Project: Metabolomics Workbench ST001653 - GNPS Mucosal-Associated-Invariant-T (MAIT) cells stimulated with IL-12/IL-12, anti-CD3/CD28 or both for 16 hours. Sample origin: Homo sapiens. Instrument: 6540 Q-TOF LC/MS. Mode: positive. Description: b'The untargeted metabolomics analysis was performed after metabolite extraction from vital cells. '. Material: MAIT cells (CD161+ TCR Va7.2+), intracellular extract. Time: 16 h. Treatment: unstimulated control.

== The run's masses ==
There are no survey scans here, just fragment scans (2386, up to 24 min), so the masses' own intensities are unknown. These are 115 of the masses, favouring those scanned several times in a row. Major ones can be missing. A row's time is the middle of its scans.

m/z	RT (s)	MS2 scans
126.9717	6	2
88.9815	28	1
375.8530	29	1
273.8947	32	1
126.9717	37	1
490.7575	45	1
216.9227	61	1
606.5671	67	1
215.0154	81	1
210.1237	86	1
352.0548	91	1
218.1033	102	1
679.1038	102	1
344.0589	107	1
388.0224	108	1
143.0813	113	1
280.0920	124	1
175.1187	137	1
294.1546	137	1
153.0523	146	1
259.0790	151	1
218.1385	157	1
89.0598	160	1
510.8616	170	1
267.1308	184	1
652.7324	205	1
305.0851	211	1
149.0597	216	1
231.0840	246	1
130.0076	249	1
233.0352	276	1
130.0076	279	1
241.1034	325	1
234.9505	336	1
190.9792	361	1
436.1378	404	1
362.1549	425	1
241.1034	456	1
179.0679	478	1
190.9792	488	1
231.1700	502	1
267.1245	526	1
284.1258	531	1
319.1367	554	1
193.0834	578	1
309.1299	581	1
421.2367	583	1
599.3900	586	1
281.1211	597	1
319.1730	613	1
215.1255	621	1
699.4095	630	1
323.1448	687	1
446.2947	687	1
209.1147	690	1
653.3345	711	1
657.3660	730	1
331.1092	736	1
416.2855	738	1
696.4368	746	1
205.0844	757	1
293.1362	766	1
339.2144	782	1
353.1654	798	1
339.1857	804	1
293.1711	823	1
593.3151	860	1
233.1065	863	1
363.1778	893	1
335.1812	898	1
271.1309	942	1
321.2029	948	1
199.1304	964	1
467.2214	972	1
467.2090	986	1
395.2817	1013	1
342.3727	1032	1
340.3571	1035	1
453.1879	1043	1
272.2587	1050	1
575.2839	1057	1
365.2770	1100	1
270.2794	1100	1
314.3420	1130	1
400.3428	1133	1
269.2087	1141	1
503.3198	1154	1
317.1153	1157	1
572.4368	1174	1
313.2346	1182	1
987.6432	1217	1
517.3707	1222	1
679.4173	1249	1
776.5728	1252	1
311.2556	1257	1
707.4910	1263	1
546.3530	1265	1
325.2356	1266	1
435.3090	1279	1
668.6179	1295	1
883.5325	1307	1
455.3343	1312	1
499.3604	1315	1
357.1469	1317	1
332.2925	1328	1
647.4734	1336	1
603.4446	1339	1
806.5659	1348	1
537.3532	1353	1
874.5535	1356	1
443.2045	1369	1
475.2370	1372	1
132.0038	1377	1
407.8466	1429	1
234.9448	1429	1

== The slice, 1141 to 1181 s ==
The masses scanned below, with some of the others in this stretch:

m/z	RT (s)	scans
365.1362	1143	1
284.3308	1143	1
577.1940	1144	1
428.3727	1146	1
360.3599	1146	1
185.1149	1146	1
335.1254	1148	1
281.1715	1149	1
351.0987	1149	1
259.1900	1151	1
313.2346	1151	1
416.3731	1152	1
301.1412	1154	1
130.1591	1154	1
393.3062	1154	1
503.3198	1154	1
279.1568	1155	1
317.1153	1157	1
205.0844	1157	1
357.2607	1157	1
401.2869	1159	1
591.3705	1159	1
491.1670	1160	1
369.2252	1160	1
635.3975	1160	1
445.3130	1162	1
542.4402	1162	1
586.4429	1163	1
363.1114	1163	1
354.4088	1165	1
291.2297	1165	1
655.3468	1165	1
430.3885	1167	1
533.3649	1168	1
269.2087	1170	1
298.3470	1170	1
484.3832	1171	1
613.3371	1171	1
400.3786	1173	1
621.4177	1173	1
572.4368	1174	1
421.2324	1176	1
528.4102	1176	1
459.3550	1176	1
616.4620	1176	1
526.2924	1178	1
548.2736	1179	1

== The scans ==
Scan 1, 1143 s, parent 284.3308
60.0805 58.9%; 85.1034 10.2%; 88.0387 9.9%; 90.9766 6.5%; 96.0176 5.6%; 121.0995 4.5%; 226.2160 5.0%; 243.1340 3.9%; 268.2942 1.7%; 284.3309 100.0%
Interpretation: Composition C19H42N+; not identified further. Likely class: Organonitrogen compounds.
Assigned peaks:
- 284.3309 precursor
- 60.0805 C3H10N+

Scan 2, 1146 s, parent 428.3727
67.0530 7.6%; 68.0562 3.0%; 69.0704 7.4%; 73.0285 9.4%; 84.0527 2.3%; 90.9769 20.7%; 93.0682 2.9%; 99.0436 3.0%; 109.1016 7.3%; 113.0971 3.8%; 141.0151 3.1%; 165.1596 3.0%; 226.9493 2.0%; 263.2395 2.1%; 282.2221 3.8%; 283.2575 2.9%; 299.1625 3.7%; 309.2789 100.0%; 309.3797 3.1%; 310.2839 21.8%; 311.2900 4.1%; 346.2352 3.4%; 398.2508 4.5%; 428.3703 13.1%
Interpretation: Composition C25H50NO4+; not identified further. A better scan would help confirm this.
Assigned peaks:
- 428.3703 precursor
- 309.2789 C20H37O2+
- 109.1016 C8H13+
- 73.0285 C3H5O2+
- 69.0704 C5H9+

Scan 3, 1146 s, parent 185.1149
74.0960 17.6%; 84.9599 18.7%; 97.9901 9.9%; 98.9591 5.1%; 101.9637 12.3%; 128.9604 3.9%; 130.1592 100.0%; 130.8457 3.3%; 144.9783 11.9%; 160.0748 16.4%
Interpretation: Fragments with one fitting formula: 74.0960 C4H12N+.

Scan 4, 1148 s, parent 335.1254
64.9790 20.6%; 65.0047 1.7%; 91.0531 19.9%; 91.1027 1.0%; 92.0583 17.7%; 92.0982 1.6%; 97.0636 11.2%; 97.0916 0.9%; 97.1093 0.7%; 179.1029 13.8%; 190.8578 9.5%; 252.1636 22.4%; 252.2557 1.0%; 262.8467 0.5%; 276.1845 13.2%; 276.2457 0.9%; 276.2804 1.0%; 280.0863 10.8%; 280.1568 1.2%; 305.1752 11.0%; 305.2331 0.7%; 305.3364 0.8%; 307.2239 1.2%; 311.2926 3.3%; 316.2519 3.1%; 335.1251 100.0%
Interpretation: Ion formula probably C19H20NaO4+. A better scan would help confirm this.

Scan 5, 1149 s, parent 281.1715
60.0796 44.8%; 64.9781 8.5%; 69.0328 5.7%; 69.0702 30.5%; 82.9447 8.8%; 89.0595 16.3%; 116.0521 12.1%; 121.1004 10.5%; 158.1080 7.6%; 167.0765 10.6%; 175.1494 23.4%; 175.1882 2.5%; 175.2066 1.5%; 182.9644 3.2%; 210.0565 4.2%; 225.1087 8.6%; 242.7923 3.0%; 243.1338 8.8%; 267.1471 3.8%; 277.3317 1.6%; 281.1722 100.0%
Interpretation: Composition C14H26NaO4+; not identified further. This ion alone may not settle the call.

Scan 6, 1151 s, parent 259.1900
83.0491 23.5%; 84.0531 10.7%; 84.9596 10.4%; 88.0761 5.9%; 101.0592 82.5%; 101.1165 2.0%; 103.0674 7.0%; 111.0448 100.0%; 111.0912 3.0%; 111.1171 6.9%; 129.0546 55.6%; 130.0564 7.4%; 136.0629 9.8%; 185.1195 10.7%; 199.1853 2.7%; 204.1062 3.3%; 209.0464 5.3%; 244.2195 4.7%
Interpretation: Likely formula C14H26O4 ([M+H]+, ion C14H27O4+). Likely class: Fatty Acyls.
Assigned peaks:
- 129.0546 C6H9O3+
- 111.1171 C8H15+
- 111.0448 C6H7O2+
- 101.0592 C5H9O2+
- 83.0491 C5H7O+
Structure candidates for C14H26O4 [M+H]+, most likely first:
- Diisobutyl adipate, CC(C)COC(=O)CCCCC(=O)OCC(C)C (25%)
- dibutyladipate, CCCCOC(=O)CCCCC(=O)OCCCC (14%)
- none of these (61%)

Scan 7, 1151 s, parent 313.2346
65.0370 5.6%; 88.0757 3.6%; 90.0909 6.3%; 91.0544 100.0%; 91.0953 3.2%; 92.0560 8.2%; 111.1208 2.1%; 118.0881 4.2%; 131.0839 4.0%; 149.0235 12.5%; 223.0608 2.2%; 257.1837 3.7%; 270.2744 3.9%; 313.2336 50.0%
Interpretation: Fragments with one fitting formula: 91.0544 C7H7+, 90.0909 C4H12NO+.

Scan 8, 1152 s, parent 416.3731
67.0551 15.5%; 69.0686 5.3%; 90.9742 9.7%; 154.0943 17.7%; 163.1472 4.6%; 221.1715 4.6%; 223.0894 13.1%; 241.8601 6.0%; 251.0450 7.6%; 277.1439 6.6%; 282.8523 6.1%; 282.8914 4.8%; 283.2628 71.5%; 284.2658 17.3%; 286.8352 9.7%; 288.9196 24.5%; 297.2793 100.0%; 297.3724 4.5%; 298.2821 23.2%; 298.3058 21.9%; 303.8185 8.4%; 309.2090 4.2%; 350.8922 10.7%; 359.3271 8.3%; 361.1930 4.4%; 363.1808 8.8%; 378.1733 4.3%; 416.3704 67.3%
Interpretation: Tentative formulas, best first: C24H50NO4+, score 0.22. Fragments with one fitting formula: 67.0551 C5H7+.

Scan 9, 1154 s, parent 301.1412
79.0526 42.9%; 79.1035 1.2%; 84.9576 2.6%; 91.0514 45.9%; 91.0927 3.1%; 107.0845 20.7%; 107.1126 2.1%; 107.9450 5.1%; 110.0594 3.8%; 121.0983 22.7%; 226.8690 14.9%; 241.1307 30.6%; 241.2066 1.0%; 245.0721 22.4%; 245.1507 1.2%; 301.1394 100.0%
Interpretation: Composition C16H22NaO4+; not identified further.
Assigned peaks:
- 301.1394 precursor
- 107.0845 C8H11+

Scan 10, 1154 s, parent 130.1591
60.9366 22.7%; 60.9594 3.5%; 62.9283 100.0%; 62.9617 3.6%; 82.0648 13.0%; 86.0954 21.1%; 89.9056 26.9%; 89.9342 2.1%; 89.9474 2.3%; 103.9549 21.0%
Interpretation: Ion formula probably C8H20N+. A better scan would help confirm this. Some main peaks are unassigned, so the spectrum may be mixed.

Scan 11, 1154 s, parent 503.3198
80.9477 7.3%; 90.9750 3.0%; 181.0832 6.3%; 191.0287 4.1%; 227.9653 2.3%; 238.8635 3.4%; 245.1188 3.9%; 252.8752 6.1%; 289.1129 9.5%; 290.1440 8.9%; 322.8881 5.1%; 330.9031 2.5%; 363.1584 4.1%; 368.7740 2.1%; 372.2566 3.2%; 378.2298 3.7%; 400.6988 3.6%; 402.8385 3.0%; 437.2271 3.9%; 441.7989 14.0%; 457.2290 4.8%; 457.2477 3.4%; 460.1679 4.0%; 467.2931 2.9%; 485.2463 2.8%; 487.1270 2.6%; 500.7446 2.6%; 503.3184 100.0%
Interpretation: Ion formula probably C24H48NaO9+. This ion alone may not settle the call.

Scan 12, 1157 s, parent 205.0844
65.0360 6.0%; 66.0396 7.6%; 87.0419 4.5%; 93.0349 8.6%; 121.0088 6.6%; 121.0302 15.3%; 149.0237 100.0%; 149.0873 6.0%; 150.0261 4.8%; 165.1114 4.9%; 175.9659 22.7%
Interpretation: [M+H-H2O]+ of C12H14O4; best candidate, uncertain: Monobutyl phthalate, CCCCOC(=O)c1ccccc1C(=O)O. Likely class: Benzene and substituted derivatives. A better scan would help confirm this.
Assigned peaks:
- 149.0237 C8H5O3+
Structure candidates for C12H14O4 [M+H-H2O]+, most likely first:
- Monobutyl phthalate, CCCCOC(=O)c1ccccc1C(=O)O (69%)
- none of these (31%)

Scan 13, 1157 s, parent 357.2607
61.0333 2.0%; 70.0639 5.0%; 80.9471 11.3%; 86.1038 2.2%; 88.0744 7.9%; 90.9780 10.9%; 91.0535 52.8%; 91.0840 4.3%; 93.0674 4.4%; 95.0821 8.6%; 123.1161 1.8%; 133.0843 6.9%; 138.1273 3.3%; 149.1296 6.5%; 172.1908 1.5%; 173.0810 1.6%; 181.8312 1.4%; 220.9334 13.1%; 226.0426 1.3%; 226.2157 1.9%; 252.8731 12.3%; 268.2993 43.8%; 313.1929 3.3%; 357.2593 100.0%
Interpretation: Fragments with one fitting formula: 138.1273 C9H16N+, 91.0535 C7H7+.

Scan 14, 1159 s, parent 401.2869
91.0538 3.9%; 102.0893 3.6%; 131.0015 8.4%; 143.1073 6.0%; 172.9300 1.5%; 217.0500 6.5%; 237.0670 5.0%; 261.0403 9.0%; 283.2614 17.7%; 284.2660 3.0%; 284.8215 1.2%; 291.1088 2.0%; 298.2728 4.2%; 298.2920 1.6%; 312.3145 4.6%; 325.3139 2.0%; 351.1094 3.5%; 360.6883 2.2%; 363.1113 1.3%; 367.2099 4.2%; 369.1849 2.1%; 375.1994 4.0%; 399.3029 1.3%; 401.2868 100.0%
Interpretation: Ion formula probably C20H42NaO6+. This ion alone may not settle the call.

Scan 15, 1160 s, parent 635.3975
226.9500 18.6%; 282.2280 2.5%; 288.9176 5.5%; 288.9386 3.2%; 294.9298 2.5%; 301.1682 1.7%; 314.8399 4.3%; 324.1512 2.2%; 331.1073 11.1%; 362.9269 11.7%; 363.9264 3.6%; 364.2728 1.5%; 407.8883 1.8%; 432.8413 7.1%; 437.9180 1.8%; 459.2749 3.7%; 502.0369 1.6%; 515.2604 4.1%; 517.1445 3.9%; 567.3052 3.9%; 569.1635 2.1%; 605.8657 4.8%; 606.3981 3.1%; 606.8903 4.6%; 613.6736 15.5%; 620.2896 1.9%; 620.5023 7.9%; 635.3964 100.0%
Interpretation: Ion formula probably C30H60NaO12+. This ion alone may not settle the call.

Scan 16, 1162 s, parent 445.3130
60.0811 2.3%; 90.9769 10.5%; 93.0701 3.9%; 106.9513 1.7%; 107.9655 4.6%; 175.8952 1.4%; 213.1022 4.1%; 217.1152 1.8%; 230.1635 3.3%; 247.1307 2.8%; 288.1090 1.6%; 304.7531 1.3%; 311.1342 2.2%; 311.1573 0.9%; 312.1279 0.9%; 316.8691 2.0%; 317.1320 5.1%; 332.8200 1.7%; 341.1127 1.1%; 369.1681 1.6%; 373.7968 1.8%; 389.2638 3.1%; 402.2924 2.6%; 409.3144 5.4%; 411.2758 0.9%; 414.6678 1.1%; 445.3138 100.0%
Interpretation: Ion formula probably C22H46NaO7+. This ion alone may not settle the call.

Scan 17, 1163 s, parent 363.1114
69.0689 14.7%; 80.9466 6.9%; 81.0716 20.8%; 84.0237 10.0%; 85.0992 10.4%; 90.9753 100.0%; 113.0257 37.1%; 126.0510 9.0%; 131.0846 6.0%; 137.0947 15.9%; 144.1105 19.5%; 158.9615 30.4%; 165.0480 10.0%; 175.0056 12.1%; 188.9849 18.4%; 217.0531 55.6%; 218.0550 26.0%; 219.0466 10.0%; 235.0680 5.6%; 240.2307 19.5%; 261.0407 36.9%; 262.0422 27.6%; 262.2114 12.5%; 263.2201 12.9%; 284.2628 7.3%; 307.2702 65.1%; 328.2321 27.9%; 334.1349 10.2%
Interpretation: Neutral losses: C6H10O4 to 217.0531. Fragments with one fitting formula: 131.0846 C10H11+.

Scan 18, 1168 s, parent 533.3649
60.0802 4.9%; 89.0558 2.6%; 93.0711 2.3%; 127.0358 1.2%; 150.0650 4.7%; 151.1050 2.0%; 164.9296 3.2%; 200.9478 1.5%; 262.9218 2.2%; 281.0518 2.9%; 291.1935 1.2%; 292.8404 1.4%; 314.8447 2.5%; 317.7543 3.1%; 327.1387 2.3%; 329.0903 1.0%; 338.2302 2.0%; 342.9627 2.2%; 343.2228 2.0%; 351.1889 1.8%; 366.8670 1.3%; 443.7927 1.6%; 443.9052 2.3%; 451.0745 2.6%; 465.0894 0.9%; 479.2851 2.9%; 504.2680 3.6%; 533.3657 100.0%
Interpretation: Ion formula probably C26H54NaO9+. This ion alone may not settle the call.

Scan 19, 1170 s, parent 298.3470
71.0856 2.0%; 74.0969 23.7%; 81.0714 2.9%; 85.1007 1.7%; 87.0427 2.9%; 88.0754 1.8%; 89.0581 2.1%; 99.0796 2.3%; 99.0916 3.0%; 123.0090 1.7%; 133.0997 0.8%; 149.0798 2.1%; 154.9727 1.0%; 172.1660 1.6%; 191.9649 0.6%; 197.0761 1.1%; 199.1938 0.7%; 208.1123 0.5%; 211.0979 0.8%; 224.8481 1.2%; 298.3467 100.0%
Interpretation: Composition C20H44N+; not identified further. Likely class: Organonitrogen compounds.
Assigned peaks:
- 298.3467 precursor
- 85.1007 C6H13+
- 74.0969 C4H12N+
- 71.0856 C5H11+

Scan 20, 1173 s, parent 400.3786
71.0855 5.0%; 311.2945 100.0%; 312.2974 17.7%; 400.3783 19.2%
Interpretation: Composition C24H50NO3+; not identified further.
Assigned peaks:
- 400.3783 precursor
- 311.2945 C20H39O2+
- 71.0855 C5H11+
Structure candidates for C24H50NO3 [M]+, most likely first:
- 2-hydroxyethyl-dimethyl-(2-octadecanoyloxyethyl)azanium, CCCCCCCCCCCCCCCCCC(=O)OCC[N+](C)(C)CCO (42%)
- none of these (58%)

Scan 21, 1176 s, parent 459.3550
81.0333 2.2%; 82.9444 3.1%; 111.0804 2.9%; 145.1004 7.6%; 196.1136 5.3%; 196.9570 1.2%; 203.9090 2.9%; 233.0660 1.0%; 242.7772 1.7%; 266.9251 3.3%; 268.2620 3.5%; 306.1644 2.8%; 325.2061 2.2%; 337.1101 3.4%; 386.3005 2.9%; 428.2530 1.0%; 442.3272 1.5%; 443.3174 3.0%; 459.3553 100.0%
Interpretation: Neutral losses: NH3 to 442.3272. Fragments with one fitting formula: 145.1004 C11H13+.

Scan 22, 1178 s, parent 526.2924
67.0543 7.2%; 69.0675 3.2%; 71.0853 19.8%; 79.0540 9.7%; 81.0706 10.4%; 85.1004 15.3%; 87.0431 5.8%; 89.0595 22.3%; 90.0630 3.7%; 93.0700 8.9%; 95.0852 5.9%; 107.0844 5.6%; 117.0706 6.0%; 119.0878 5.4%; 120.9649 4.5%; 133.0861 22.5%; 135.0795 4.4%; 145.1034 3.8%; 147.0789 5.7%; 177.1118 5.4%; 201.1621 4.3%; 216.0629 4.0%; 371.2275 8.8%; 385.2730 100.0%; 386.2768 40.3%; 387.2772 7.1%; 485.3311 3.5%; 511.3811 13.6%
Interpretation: Lipid: LPE 22:6 (C27H44NO7P, [M+H]+). Double-bond position and branching are not determined.
Assigned peaks:
- 385.2730 C25H37O3+
- 135.0795 C9H11O+
- 117.0706 C9H9+
- 95.0852 C7H11+
- 93.0700 C7H9+
- 87.0431 C4H7O2+
- 85.1004 C6H13+
- 81.0706 C6H9+
- 79.0540 C6H7+
- 71.0853 C5H11+
- 67.0543 C5H7+

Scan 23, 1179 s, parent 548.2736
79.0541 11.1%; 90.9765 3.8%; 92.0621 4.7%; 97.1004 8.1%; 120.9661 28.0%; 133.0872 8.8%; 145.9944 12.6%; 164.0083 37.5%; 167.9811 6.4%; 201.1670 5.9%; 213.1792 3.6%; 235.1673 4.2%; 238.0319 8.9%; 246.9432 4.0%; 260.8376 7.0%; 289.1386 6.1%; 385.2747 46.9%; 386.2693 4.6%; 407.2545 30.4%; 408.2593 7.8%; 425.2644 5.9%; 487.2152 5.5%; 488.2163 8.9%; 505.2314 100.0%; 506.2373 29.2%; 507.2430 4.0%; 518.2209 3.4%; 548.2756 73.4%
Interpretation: Elutes with scan 22, and the two masses fit one molecule, C27H44NO7P, as [M+H]+ there and [M+Na]+ here. A weak lead: LPE 22:6, C27H44NO7P, [M+Na]+.
Assigned peaks:
- 548.2756 precursor
- 505.2314 C25H39NaO7P+
- 488.2163 C24H36NNaO6P+
- 407.2545 C25H36NaO3+
- 386.2693 C24H36NO3+
- 385.2747 C25H37O3+
- 235.1673 C13H24NaO2+
- 167.9811 C4H4NNaO3P+
- 164.0083 C2H8NNaO4P+
- 97.1004 C7H13+
- 79.0541 C6H7+

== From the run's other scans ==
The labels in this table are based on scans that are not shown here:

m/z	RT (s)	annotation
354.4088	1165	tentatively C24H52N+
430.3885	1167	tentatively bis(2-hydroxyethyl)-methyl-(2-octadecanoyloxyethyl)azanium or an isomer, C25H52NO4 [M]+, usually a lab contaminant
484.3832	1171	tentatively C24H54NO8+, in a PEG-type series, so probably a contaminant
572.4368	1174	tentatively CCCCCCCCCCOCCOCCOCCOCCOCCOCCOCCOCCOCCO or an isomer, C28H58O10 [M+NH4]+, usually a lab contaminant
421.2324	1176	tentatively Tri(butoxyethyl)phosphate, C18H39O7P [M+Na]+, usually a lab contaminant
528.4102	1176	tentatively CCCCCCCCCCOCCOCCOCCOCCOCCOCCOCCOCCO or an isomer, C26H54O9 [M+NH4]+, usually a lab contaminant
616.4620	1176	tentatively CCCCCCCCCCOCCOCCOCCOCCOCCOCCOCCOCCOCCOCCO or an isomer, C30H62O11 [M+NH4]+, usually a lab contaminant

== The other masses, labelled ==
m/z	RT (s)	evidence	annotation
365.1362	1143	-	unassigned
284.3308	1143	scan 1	C19H42N+
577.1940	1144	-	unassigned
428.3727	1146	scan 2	probably C25H50NO4+
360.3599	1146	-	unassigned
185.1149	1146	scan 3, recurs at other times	unassigned (perhaps background, or a peak's tail)
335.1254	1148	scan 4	tentatively C19H20NaO4+
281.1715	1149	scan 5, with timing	probably [M+Na]+ of the molecule that gives 259.1900 (C14H26O4)
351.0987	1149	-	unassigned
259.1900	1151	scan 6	probably C14H26O4 [M+H]+
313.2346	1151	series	likely a PEG-type polymer or detergent, in a series with steps of C2H4O
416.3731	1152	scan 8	unassigned
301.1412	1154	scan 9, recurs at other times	C16H22NaO4+ (perhaps background, or a peak's tail)
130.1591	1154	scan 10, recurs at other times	tentatively C8H20N+ (the spectrum may be mixed) (perhaps background, or a peak's tail)
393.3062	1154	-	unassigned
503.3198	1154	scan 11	tentatively C24H48NaO9+
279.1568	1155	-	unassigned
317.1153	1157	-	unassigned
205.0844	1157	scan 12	tentatively Monobutyl phthalate, C12H14O4 [M+H-H2O]+, usually a lab contaminant
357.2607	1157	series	likely a PEG-type polymer or detergent, in a series with steps of C2H4O
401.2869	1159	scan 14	tentatively C20H42NaO6+, in a PEG-type series, so probably a contaminant
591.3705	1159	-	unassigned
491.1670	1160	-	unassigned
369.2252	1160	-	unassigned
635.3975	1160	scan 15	tentatively C30H60NaO12+
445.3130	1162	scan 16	tentatively C22H46NaO7+, in a PEG-type series, so probably a contaminant
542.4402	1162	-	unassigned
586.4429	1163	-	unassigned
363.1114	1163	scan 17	unassigned
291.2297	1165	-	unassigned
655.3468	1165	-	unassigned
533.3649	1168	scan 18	tentatively C26H54NaO9+
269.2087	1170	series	likely a PEG-type polymer or detergent, in a series with steps of C2H4O
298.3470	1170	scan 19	C20H44N+
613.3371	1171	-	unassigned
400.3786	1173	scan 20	C24H50NO3+
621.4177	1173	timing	probably [M+Na]+ of the molecule that gives 616.4620 (tentatively CCCCCCCCCCOCCOCCOCCOCCOCCOCCOCCOCCOCCOCCO or an isomer), usually a lab contaminant
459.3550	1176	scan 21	unassigned
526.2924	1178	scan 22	LPE 22:6, C27H44NO7P [M+H]+
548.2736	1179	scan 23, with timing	probably [M+Na]+ of the molecule that gives 526.2924 (LPE 22:6)

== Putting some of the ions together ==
- At 1151 s, 2 masses probably come from one molecule, C14H26O4: 259.1900 [M+H]+ and 281.1715 [M+Na]+.
- At 1176 s, 2 masses probably come from one molecule, tentatively CCCCCCCCCCOCCOCCOCCOCCOCCOCCOCCOCCOCCOCCO or an isomer (C30H62O11), usually a lab contaminant: 616.4620 [M+NH4]+ and 621.4177 [M+Na]+.
- At 1178 s, 2 masses probably come from one molecule, LPE 22:6 (C27H44NO7P): 526.2924 [M+H]+ and 548.2736 [M+Na]+.